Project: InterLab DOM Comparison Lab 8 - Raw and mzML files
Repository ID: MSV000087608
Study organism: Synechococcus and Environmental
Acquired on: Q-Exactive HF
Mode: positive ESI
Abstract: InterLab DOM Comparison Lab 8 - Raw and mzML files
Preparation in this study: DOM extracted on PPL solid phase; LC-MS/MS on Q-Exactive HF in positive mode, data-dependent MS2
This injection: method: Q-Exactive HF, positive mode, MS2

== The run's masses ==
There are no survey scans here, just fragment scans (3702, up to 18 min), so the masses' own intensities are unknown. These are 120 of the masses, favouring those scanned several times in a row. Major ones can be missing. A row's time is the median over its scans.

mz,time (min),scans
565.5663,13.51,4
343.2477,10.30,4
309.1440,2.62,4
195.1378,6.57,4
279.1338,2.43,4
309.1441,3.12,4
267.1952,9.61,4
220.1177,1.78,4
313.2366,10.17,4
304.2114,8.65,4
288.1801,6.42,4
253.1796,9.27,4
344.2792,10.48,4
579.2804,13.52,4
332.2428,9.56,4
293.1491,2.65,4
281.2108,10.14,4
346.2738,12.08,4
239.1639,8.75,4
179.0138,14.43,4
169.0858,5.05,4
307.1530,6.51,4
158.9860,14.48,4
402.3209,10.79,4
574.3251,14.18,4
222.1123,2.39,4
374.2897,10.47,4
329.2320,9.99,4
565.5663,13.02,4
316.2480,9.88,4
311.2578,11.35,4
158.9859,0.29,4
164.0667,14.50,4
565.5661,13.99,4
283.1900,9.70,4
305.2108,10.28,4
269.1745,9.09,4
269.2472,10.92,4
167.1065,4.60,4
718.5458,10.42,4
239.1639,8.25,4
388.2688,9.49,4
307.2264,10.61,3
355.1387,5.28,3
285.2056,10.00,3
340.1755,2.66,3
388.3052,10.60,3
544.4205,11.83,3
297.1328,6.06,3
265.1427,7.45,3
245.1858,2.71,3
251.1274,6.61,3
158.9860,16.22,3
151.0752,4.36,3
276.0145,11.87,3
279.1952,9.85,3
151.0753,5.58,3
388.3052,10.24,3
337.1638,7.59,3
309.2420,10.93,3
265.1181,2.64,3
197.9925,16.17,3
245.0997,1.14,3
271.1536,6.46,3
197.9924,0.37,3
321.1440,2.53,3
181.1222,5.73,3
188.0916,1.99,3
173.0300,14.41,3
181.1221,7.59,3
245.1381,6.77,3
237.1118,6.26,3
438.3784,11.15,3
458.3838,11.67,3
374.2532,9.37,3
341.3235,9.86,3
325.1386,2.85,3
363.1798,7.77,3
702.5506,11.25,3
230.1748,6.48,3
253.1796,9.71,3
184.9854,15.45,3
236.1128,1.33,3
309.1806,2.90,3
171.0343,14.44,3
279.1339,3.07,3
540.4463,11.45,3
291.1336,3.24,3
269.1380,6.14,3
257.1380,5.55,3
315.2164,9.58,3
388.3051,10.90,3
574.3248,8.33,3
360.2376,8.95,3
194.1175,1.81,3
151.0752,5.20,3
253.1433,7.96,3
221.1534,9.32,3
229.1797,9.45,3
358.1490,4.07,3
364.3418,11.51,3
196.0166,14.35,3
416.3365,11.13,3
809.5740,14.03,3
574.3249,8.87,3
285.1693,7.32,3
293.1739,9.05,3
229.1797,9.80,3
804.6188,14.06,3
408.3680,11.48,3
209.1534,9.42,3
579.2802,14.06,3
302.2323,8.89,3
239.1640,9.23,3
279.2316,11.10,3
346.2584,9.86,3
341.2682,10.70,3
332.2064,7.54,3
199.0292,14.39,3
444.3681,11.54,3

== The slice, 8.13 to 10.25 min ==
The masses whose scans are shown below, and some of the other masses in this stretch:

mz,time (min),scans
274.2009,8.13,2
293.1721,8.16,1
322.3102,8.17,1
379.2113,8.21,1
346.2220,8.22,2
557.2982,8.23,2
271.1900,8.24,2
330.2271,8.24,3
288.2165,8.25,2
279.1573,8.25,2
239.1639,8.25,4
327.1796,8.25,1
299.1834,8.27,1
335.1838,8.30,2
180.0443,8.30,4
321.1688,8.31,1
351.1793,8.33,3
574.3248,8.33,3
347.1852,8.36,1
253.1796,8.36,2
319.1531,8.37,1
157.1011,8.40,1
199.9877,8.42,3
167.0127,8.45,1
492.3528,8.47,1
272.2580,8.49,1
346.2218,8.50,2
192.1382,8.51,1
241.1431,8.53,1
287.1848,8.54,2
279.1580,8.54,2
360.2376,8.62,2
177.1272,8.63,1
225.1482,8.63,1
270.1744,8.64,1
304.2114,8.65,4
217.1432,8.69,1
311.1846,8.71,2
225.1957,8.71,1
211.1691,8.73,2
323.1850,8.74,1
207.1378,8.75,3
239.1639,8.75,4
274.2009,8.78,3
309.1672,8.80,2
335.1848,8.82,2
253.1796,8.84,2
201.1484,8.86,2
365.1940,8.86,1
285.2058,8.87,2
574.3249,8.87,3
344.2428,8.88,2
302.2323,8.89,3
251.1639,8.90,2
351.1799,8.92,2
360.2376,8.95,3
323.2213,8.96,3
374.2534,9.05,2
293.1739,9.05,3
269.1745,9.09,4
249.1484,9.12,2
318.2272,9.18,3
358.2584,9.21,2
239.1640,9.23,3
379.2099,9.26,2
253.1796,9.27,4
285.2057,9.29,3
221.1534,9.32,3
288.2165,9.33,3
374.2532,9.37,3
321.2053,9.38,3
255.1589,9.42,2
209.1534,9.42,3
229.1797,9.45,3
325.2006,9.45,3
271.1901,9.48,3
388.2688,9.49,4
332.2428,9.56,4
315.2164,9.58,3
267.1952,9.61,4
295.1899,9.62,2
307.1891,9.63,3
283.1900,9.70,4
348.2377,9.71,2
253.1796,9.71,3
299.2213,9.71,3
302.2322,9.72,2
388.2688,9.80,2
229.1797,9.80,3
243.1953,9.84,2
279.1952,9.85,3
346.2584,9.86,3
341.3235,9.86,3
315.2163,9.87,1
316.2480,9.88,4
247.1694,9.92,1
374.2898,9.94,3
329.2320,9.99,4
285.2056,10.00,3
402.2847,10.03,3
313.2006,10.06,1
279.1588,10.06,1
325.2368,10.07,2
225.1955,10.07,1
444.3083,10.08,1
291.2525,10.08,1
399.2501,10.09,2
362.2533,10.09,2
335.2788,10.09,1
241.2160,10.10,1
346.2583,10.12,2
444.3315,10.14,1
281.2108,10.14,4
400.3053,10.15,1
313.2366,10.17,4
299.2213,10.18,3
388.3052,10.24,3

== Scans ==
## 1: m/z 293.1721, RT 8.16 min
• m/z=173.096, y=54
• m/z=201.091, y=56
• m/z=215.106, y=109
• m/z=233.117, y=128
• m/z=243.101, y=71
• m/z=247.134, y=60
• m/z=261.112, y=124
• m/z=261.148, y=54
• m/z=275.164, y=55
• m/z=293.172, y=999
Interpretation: Composition C15H26NaO4+; not identified further. Another ion of the same compound would help confirm this.

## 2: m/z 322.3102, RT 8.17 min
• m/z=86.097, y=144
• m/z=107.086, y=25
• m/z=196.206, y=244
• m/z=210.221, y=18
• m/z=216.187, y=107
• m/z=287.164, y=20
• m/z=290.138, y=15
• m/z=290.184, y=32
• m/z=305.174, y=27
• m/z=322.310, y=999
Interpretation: Ion formula probably C21H40NO+. This scan alone may not settle the call.
Peaks:
86.097 C5H12N+
107.086 C8H11+
196.206 C13H26N+
210.221 C14H28N+
322.310 C21H40NO+ (precursor)

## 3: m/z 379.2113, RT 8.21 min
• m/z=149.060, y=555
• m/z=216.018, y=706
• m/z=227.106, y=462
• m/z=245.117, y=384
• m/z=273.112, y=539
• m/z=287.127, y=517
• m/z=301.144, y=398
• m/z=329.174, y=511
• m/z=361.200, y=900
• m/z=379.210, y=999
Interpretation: Formula: undetermined. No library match.

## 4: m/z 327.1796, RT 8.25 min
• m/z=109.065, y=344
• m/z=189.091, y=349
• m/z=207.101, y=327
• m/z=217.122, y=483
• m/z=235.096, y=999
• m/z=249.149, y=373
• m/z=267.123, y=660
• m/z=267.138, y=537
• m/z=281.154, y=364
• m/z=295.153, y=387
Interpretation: Reads as calcium adduct ion (CaC11H31N2O6+).

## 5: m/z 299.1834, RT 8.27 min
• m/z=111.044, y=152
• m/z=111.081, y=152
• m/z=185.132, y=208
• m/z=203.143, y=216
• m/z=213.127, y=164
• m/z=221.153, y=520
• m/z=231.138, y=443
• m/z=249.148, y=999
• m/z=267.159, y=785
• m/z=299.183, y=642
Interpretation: Precursor loses CH4O to 267.159. Formula: undetermined. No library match.

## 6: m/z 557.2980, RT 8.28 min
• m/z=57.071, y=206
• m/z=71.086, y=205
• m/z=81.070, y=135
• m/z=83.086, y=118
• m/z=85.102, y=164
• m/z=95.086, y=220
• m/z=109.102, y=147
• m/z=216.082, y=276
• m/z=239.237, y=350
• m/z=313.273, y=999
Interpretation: Composition C25H49O11S+; not identified further. Class: Glycerolipids.
Peaks:
57.071 C4H9+
71.086 C5H11+
81.070 C6H9+
83.086 C6H11+
85.102 C6H13+
95.086 C7H11+
109.102 C8H13+
239.237 C16H31O+

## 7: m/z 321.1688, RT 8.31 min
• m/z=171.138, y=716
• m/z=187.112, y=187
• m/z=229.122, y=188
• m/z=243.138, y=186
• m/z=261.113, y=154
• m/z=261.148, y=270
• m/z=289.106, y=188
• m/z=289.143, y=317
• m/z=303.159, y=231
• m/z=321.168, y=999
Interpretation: Precursor loses H2O to 303.159, CH4O to 289.143, C2H4O2 to 261.148. Formula candidates: C18H25O5+ 0.90. If right, neutral C18H24O5, [M+H]+. Under C18H25O5+: assigned product ions: 303.159 C18H23O4+, 289.143 C17H21O4+, 261.148 C16H21O3+, 261.113 C15H17O4+, 243.138 C16H19O2+, 229.122 C15H17O2+, 187.112 C13H15O+, 171.138 C10H19O2+. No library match.

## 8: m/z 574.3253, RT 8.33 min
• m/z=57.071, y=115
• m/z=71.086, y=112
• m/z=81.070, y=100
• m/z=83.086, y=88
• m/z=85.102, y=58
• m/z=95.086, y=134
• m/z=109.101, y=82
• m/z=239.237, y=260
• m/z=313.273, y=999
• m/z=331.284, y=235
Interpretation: Tentatively the lipid SQMG 16:0 (C25H48O11S, [M+NH4]+).
Peaks:
57.071 C4H9+
71.086 C5H11+
81.070 C6H9+
83.086 C6H11+
85.102 C6H13+
95.086 C7H11+
109.101 C8H13+
239.237 C16H31O+
313.273 C19H37O3+
331.284 C19H39O4+

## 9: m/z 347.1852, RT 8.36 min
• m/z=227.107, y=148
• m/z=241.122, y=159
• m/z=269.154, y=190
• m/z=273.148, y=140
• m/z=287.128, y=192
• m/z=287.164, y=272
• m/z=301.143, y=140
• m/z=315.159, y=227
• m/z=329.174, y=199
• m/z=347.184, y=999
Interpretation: Composition C20H27O5+; not identified further.
Peaks:
227.107 C15H15O2+
241.122 C16H17O2+
269.154 C18H21O2+
273.148 C17H21O3+
287.128 C17H19O4+
301.143 C18H21O4+
315.159 C19H23O4+
347.184 C20H27O5+ (precursor)

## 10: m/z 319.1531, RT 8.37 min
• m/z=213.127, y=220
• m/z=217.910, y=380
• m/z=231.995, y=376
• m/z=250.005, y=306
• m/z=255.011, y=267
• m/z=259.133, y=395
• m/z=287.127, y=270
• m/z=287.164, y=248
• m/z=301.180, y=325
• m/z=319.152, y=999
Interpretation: Precursor loses CH4O to 287.127, C2H4O2 to 259.133. Formula: undetermined. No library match.

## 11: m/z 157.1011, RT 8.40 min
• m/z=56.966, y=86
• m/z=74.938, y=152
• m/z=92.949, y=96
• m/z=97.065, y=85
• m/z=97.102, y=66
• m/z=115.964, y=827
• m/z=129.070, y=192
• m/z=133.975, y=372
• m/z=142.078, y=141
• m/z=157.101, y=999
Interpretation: Ion formula probably C12H13+. Possibly formed in the source.

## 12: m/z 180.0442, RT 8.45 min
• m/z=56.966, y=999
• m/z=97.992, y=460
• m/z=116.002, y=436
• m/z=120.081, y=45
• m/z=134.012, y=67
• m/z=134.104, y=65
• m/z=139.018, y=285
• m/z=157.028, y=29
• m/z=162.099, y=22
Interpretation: Reads as calcium adduct ion (CaC6H10N3O+).

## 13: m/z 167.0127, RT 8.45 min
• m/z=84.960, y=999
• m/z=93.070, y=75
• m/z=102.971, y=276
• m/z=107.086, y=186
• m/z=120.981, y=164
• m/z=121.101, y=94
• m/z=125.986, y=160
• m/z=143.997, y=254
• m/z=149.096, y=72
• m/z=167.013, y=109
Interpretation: Reads as calcium adduct ion (CaC5H7N2O2+).

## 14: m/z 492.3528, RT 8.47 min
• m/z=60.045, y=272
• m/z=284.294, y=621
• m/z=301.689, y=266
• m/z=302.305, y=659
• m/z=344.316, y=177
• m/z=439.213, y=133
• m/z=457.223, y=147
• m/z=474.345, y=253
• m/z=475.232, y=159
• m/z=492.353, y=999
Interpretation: Composition C25H50NO8+; not identified further. This scan alone may not settle the call.

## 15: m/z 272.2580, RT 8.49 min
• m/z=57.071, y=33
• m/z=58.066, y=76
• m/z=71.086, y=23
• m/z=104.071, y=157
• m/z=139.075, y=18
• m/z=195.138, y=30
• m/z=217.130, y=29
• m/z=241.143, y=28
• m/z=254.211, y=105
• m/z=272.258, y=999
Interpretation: C16H34NO2+; most likely C16H33NO2 as [M+H]+. No structure assigned.
Structure candidates for C16H33NO2 [M+H]+, most likely first:
2-(Dodecyldimethylammonio)acetate, CCCCCCCCCCCC[N+](C)(C)CC(=O)[O-]: 42%
none of these: 58%
Peaks:
57.071 C4H9+
58.066 C3H8N+
71.086 C5H11+
104.071 C4H10NO2+
272.258 C16H34NO2+ (precursor)

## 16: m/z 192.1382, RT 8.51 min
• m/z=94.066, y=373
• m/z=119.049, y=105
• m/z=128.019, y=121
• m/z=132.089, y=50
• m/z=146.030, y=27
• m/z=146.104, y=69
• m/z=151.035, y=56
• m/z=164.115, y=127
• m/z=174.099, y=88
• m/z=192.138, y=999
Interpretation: C12H18NO+; most likely C12H17NO as [M+H]+. No structure assigned.

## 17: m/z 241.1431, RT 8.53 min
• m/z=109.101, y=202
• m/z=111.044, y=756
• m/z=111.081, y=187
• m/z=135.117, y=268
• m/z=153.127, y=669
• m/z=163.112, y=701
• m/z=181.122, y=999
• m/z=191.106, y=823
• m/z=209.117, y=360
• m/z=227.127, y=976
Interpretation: C13H21O4+; most likely C13H20O4 as [M+H]+. No structure assigned.
Structure candidates for C13H20O4 [M+H]+, most likely first:
methyl 7-(3-hydroxy-5-oxocyclopenten-1-yl)heptanoate, COC(=O)CCCCCCC1=CC(O)CC1=O: 9%
methyl 7-(2,5-dioxocyclopentyl)heptanoate, COC(=O)CCCCCCC1C(=O)CCC1=O: 9%
methyl 7-(2-methyl-5-oxo-2H-furan-4-yl)heptanoate, COC(=O)CCCCCCC1=CC(C)OC1=O: 4%
methyl 7-(4-hydroxy-5-oxocyclopenten-1-yl)heptanoate, COC(=O)CCCCCCC1=CCC(O)C1=O: 4%
none of these: 74%
Peaks:
109.101 C8H13+
111.044 C6H7O2+
111.081 C7H11O+
135.117 C10H15+
153.127 C10H17O+
163.112 C11H15O+
181.122 C11H17O2+
191.106 C12H15O2+
209.117 C12H17O3+
227.127 C12H19O4+

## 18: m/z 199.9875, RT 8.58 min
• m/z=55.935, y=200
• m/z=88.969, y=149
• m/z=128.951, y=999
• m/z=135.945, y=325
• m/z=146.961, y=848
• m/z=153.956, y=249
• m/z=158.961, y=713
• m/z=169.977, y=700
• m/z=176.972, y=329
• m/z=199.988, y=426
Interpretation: Likely inorganic or metal-containing ion.

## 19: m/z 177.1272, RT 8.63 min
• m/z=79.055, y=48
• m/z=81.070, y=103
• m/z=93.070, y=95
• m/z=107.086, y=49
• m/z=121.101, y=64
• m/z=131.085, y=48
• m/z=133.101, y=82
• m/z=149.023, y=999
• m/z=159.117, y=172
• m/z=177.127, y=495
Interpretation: Ion formula probably C12H17O+. Possibly formed in the source. Much of the strong signal is not assigned to this ion.

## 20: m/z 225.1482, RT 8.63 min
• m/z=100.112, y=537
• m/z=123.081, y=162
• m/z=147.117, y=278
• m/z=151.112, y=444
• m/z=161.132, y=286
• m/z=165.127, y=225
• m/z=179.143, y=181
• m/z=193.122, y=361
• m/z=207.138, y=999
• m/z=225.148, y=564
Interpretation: C13H21O3+; most likely C13H20O3 as [M+H]+. No structure assigned.
Peaks:
123.081 C8H11O+
147.117 C11H15+
151.112 C10H15O+
161.132 C12H17+
165.127 C11H17O+
179.143 C12H19O+
193.122 C12H17O2+
207.138 C13H19O2+
225.148 C13H21O3+ (precursor)

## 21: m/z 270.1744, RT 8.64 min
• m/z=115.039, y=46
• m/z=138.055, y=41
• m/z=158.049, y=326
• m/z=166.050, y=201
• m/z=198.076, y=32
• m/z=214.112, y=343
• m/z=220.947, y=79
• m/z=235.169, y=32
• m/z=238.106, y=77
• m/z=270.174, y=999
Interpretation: Precursor loses C4H8 to 214.112. Formula: undetermined. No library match.

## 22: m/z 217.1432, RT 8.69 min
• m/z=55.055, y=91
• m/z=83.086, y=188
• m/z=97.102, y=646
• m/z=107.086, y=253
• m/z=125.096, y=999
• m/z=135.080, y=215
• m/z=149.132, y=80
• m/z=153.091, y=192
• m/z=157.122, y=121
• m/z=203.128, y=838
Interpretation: Likely Dimethyl azelate, COC(=O)CCCCCCCC(=O)OC (C11H20O4, [M+H]+).
Structure candidates for C11H20O4 [M+H]+, most likely first:
Dimethyl azelate, COC(=O)CCCCCCCC(=O)OC: 71%
10-Methoxy-10-oxodecanoic acid, COC(=O)CCCCCCCCC(=O)O: 4%
none of these: 25%
Peaks:
55.055 C4H7+
83.086 C6H11+
97.102 C7H13+
107.086 C8H11+
125.096 C8H13O+
135.080 C9H11O+
153.091 C9H13O2+
157.122 C9H17O2+ (piece *CCCCCCCC(=O)OC)
203.128 C10H19O4+

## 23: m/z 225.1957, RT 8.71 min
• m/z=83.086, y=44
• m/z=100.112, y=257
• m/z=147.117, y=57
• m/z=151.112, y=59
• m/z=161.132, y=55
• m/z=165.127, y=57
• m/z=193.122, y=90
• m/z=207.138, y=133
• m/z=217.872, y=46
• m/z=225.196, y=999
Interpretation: [M+H]+ of C13H24N2O; probably Dicyclohexylurea, O=C(NC1CCCCC1)NC1CCCCC1 or a near isomer.
Structure candidates for C13H24N2O [M+H]+, most likely first:
Dicyclohexylurea, O=C(NC1CCCCC1)NC1CCCCC1: 44%
none of these: 56%
Peaks:
83.086 C6H11+
100.112 C6H14N+
147.117 C11H15+
151.112 C10H15O+
161.132 C12H17+
165.127 C11H17O+
225.196 C13H25N2O+ (precursor)

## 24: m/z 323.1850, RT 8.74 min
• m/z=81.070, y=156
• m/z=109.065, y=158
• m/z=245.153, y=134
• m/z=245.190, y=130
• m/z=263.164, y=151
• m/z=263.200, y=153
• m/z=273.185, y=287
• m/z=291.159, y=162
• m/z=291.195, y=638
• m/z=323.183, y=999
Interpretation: Precursor loses CH4O to 291.159, C2H4O2 to 263.164. Low-mass fragments fit 109.065 C7H9O+, 81.070 C6H9+. Formula: undetermined. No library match.

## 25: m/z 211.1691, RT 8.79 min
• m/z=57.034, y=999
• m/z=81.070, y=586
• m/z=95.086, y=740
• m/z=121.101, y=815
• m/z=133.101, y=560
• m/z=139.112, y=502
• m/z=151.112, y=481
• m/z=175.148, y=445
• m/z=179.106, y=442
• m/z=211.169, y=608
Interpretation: C13H23O2+; most likely C13H22O2 as [M+H]+. No structure assigned.
Peaks:
57.034 C3H5O+
81.070 C6H9+
95.086 C7H11+
121.101 C9H13+
133.101 C10H13+
139.112 C9H15O+
151.112 C10H15O+
175.148 C13H19+
211.169 C13H23O2+ (precursor)

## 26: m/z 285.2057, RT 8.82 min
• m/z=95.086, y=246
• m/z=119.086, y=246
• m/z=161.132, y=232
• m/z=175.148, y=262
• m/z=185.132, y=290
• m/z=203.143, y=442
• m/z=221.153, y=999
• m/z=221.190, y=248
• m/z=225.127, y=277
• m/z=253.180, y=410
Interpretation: C16H29O4+; most likely C16H28O4 as [M+H]+. No structure assigned.
Structure candidates for C16H28O4 [M+H]+, most likely first:
dimethyl tetradec-2-enedioate, COC(=O)C=CCCCCCCCCCCC(=O)OC: 8%
none of these: 92%
Peaks:
95.086 C7H11+
119.086 C9H11+
175.148 C13H19+
185.132 C14H17+
203.143 C14H19O+
221.153 C14H21O2+
221.190 C15H25O+
253.180 C15H25O3+

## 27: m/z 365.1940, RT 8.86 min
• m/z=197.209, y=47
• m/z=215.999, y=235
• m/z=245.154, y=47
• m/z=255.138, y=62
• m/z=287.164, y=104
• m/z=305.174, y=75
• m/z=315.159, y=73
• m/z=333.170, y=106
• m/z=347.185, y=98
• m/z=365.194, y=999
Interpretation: Ion formula probably C18H30NaO6+. Another ion of the same compound would help confirm this.
Peaks:
245.154 C16H21O2+
255.138 C17H19O2+
287.164 C18H23O3+
365.194 C18H30NaO6+ (precursor)

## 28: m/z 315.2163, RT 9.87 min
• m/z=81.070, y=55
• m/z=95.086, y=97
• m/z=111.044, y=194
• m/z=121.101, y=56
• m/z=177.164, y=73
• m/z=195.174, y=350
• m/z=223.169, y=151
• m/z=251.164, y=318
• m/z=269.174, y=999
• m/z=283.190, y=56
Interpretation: C17H31O5+; most likely C17H30O5 as [M+H]+. No structure assigned.
Peaks:
81.070 C6H9+
95.086 C7H11+
111.044 C6H7O2+
121.101 C9H13+
177.164 C13H21+
195.174 C13H23O+
223.169 C14H23O2+
251.164 C15H23O3+
269.174 C15H25O4+
283.190 C16H27O4+

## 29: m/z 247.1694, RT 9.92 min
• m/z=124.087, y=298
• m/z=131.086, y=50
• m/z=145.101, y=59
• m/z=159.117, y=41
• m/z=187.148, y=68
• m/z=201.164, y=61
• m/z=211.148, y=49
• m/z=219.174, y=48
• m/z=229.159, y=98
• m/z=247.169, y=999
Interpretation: Composition C16H23O2+; not identified further.
Peaks:
131.086 C10H11+
145.101 C11H13+
159.117 C12H15+
187.148 C14H19+
201.164 C15H21+
211.148 C16H19+
219.174 C15H23O+
229.159 C16H21O+
247.169 C16H23O2+ (precursor)

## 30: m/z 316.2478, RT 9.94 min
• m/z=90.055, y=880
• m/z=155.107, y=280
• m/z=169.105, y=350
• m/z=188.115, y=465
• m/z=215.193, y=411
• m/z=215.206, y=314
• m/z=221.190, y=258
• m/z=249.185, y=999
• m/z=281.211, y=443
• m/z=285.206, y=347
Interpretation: Composition C17H34NO4+; not identified further. This scan alone may not settle the call.
Peaks:
155.107 C9H15O2+
221.190 C15H25O+
249.185 C16H25O2+
281.211 C17H29O3+
285.206 C16H29O4+

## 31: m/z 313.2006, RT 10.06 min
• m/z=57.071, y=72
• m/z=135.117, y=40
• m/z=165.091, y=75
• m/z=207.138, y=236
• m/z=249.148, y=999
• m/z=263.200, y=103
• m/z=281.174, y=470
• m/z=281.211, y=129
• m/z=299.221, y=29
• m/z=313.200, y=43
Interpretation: C17H29O5+; most likely C17H28O5 as [M+H]+. No structure assigned.
Peaks:
57.071 C4H9+
135.117 C10H15+
165.091 C10H13O2+
207.138 C13H19O2+
249.148 C15H21O3+
281.174 C16H25O4+
313.200 C17H29O5+ (precursor)

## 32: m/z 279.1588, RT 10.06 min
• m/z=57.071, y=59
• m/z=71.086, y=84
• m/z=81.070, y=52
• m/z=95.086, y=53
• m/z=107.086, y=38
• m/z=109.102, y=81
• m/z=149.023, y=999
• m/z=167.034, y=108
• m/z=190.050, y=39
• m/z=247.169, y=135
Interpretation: [M+H]+ of C16H22O4; probably MEHP, CCCCC(CC)COC(=O)c1ccccc1C(=O)O or a near isomer.
Structure candidates for C16H22O4 [M+H]+, most likely first:
MEHP, CCCCC(CC)COC(=O)c1ccccc1C(=O)O: 22%
Octyl hydrogen phthalate, CCCCCCCCOC(=O)c1ccccc1C(=O)O: 13%
Dibutyl phthalate, CCCCOC(=O)c1ccccc1C(=O)OCCCC: 10%
2-octan-2-yloxycarbonylbenzoic acid, CCCCCCC(C)OC(=O)c1ccccc1C(=O)O: 4%
none of these: 51%
Peaks:
57.071 C4H9+
71.086 C5H11+
81.070 C6H9+
95.086 C7H11+
109.102 C8H13+
149.023 C8H5O3+
167.034 C8H7O4+

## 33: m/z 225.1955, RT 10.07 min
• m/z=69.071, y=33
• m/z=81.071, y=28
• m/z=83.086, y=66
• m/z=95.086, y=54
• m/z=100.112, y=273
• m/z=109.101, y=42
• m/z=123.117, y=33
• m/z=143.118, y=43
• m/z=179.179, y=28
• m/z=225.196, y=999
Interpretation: C13H25N2O+; most likely C13H24N2O as [M+H]+. No structure assigned. This scan alone may not settle the call.
Peaks:
69.071 C5H9+
81.071 C6H9+
83.086 C6H11+
95.086 C7H11+
100.112 C6H14N+
109.101 C8H13+
123.117 C9H15+
143.118 C7H15N2O+
225.196 C13H25N2O+ (precursor)

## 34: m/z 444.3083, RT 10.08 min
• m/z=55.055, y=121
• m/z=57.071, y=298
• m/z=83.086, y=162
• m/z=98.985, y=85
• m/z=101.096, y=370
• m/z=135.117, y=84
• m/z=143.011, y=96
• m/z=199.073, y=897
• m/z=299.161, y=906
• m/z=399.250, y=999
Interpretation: C20H47NO7P+; most likely C20H43O7P as [M+NH4]+. No structure assigned.
Peaks:
55.055 C4H7+
57.071 C4H9+
83.086 C6H11+
98.985 H4O4P+
101.096 C6H13O+
135.117 C10H15+
143.011 C2H8O5P+
199.073 C6H16O5P+
299.161 C12H28O6P+
399.250 C18H40O7P+

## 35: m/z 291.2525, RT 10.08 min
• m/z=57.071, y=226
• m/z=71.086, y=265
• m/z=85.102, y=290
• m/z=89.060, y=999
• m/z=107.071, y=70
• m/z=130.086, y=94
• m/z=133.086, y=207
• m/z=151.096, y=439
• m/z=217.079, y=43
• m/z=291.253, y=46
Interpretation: [M+H]+ of C16H34O4; probably 2-[2-(2-decoxyethoxy)ethoxy]ethanol, CCCCCCCCCCOCCOCCOCCO or a near isomer.
Peaks:
57.071 C4H9+
71.086 C5H11+
85.102 C6H13+
107.071 C4H11O3+
151.096 C6H15O4+
291.253 C16H35O4+ (precursor)

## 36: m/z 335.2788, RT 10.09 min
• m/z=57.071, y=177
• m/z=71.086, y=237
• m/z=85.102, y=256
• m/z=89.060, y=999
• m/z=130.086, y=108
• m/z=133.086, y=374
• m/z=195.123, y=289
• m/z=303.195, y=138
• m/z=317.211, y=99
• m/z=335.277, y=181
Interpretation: Tentatively 2-[2-[2-(2-decoxyethoxy)ethoxy]ethoxy]ethanol, CCCCCCCCCCOCCOCCOCCOCCO or a related isomer (C18H38O5, [M+H]+).
Peaks:
57.071 C4H9+
71.086 C5H11+
85.102 C6H13+
195.123 C8H19O5+
335.277 C18H39O5+ (precursor)

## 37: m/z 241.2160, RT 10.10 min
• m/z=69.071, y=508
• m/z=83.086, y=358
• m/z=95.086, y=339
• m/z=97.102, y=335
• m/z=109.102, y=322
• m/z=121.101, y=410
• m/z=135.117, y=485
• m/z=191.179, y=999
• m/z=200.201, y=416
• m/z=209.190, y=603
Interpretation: C15H29O2+; most likely C15H28O2 as [M+H]+. No structure assigned. Class: Fatty Acyls.
Peaks:
69.071 C5H9+
83.086 C6H11+
95.086 C7H11+
97.102 C7H13+
109.102 C8H13+
121.101 C9H13+
191.179 C14H23+
209.190 C14H25O+

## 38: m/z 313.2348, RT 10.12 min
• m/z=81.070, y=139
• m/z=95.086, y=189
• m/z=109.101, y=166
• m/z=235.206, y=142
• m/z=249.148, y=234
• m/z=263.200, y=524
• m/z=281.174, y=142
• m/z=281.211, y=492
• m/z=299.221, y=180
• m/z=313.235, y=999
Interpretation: C16H34NaO4+; most likely C16H34O4 as [M+Na]+. No structure assigned. Class: Organooxygen compounds. Another ion of the same compound would help confirm this.
Peaks:
81.070 C6H9+
95.086 C7H11+
109.101 C8H13+
235.206 C16H27O+
313.235 C16H34NaO4+ (precursor)

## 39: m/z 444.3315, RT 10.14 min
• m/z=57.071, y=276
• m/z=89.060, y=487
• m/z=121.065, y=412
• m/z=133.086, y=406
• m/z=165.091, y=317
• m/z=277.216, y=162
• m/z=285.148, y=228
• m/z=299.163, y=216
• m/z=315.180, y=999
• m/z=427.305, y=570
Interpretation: Likely CC(C)(C)CC(C)(C)c1ccc(OCCOCCOCCOCCOCCO)cc1 (C24H42O6, [M+NH4]+).
Structure candidates for C24H42O6 [M+NH4]+, most likely first:
CC(C)(C)CC(C)(C)c1ccc(OCCOCCOCCOCCOCCO)cc1: 72%
none of these: 28%
Peaks:
57.071 C4H9+ (piece *C(C)(C)C)
121.065 C8H9O+
165.091 C10H13O2+
315.180 C16H27O6+ (piece *c1ccc(OCCOCCOCCOCCOCCO)cc1)
427.305 C24H43O6+

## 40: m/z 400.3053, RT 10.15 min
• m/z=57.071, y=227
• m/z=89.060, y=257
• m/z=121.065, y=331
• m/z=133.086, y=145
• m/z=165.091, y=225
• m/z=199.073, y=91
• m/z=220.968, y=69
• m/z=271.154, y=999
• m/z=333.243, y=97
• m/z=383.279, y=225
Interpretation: Likely Triton X-45(n=4), CC(C)(C)CC(C)(C)c1ccc(OCCOCCOCCOCCO)cc1 (C22H38O5, [M+NH4]+). Class: Benzene and substituted derivatives.
Structure candidates for C22H38O5 [M+NH4]+, most likely first:
Triton X-45(n=4), CC(C)(C)CC(C)(C)c1ccc(OCCOCCOCCOCCO)cc1: 77%
none of these: 23%
Peaks:
57.071 C4H9+ (piece *C(C)(C)C)
121.065 C8H9O+
165.091 C10H13O2+
271.154 C14H23O5+ (piece *c1ccc(OCCOCCOCCOCCO)cc1)
333.243 C21H33O3+
383.279 C22H39O5+

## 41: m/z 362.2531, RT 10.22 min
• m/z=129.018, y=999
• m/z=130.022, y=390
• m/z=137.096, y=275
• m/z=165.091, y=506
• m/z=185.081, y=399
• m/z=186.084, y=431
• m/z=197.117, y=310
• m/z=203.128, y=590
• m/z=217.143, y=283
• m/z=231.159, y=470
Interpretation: Ion formula probably C18H36NO6+.
Peaks:
129.018 C5H5O4+
137.096 C9H13O+
165.091 C10H13O2+
185.081 C9H13O4+
197.117 C11H17O3+
203.128 C10H19O4+
217.143 C11H21O4+
231.159 C12H23O4+

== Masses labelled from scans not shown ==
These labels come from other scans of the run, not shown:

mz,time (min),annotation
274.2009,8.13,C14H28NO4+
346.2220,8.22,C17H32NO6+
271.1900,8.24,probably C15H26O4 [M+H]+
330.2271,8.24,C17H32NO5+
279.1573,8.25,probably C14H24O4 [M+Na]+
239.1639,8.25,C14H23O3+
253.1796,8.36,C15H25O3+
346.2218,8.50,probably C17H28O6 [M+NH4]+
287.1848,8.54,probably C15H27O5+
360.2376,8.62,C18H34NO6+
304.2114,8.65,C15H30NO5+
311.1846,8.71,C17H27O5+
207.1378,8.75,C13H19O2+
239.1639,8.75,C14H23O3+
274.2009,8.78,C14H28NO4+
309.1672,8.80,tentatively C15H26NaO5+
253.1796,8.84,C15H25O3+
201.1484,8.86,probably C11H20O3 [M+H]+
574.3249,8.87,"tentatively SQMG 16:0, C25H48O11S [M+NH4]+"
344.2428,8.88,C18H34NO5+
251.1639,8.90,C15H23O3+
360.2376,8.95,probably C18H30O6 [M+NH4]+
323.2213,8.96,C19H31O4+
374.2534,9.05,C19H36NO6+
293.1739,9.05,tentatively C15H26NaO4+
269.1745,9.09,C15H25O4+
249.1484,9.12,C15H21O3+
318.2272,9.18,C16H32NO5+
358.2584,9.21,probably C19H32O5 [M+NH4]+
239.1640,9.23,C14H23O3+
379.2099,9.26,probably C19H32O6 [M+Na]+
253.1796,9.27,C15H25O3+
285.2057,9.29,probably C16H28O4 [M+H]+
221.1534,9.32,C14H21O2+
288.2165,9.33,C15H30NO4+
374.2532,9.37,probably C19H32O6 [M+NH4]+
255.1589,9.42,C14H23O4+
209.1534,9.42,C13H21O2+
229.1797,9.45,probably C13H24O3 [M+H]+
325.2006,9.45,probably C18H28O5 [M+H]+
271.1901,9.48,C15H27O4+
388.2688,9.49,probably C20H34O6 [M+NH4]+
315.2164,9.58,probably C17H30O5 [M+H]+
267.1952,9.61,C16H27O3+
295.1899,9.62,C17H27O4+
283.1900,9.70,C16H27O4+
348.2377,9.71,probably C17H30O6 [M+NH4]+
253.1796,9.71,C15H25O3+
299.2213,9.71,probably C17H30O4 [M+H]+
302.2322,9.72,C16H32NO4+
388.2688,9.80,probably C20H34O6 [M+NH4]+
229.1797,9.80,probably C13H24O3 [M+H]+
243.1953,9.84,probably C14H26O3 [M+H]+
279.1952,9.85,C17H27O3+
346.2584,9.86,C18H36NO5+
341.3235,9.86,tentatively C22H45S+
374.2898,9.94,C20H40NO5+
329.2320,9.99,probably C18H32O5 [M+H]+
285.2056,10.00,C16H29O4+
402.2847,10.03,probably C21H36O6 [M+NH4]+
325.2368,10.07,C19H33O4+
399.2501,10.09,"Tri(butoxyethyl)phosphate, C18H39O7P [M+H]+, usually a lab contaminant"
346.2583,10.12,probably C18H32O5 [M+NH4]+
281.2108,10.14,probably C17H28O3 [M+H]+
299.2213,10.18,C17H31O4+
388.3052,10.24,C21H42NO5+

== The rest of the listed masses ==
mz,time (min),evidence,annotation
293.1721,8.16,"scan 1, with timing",probably [M+Na]+ of the molecule that gives 271.1900 (C15H26O4)
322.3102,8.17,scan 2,tentatively C21H40NO+
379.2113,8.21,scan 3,no label
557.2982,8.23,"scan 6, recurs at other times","C25H49O11S+ (perhaps background, or a peak's tail)"
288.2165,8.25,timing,probably [M+NH4]+ of the molecule that gives 271.1900 (C15H26O4)
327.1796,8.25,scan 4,probably a calcium adduct ion
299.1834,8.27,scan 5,no label
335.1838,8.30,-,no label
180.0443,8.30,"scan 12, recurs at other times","probably a calcium adduct ion (perhaps background, or a peak's tail)"
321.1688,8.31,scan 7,no label
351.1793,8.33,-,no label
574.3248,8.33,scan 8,"tentatively SQMG 16:0, C25H48O11S [M+NH4]+"
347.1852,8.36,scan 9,C20H27O5+
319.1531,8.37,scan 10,no label
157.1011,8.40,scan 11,tentatively C12H13+
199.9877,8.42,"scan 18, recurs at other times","probably an inorganic or metal-containing ion (perhaps background, or a peak's tail)"
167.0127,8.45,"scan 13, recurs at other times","probably a calcium adduct ion (perhaps background, or a peak's tail)"
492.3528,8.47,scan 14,probably C25H50NO8+
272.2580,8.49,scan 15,probably C16H33NO2 [M+H]+
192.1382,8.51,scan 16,probably C12H17NO [M+H]+
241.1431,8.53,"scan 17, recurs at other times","probably C13H20O4 [M+H]+ (perhaps background, or a peak's tail)"
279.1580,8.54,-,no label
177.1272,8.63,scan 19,tentatively C12H17O+ (the spectrum may be mixed)
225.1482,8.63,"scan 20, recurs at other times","probably C13H20O3 [M+H]+ (perhaps background, or a peak's tail)"
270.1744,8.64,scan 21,no label
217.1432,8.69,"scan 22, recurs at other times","likely Dimethyl azelate, C11H20O4 [M+H]+ (perhaps background, or a peak's tail)"
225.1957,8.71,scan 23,"likely Dicyclohexylurea or an isomer, C13H24N2O [M+H]+, usually a lab contaminant"
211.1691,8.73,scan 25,probably C13H22O2 [M+H]+
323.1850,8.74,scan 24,no label
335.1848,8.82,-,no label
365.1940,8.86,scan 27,tentatively C18H30NaO6+
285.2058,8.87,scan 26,probably C16H28O4 [M+H]+
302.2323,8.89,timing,probably [M+NH4]+ of the molecule that gives 285.2058 (C16H28O4)
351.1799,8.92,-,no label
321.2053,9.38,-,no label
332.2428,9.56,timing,probably [M+NH4]+ of the molecule that gives 315.2164 (C17H30O5)
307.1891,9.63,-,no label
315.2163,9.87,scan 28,probably C17H30O5 [M+H]+
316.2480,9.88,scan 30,probably C17H34NO4+
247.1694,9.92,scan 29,C16H23O2+
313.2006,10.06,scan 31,probably C17H28O5 [M+H]+
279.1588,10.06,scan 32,"likely MEHP or an isomer, C16H22O4 [M+H]+, usually a lab contaminant"
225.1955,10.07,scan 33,probably C13H24N2O [M+H]+
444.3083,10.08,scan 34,probably C20H43O7P [M+NH4]+
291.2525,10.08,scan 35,"likely 2-[2-(2-decoxyethoxy)ethoxy]ethanol or an isomer, C16H34O4 [M+H]+, usually a lab contaminant"
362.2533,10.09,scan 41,tentatively C18H36NO6+
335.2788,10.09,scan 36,"tentatively 2-[2-[2-(2-decoxyethoxy)ethoxy]ethoxy]ethanol or an isomer, C18H38O5 [M+H]+, usually a lab contaminant"
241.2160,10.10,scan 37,probably C15H28O2 [M+H]+
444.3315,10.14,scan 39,"likely CC(C)(C)CC(C)(C)c1ccc(OCCOCCOCCOCCOCCO)cc1, C24H42O6 [M+NH4]+, usually a lab contaminant"
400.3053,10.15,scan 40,"likely Triton X-45(n=4), C22H38O5 [M+NH4]+, usually a lab contaminant"
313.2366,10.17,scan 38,probably C16H34O4 [M+Na]+

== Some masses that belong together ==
- At 8.24 min, 3 masses probably come from one molecule, C15H26O4: 271.1900 [M+H]+, 293.1721 [M+Na]+ and 288.2165 [M+NH4]+.
- At 8.87 min, 2 masses probably come from one molecule, C16H28O4: 285.2058 [M+H]+ and 302.2323 [M+NH4]+.
- At 9.58 min, 2 masses probably come from one molecule, C17H30O5: 315.2164 [M+H]+ and 332.2428 [M+NH4]+.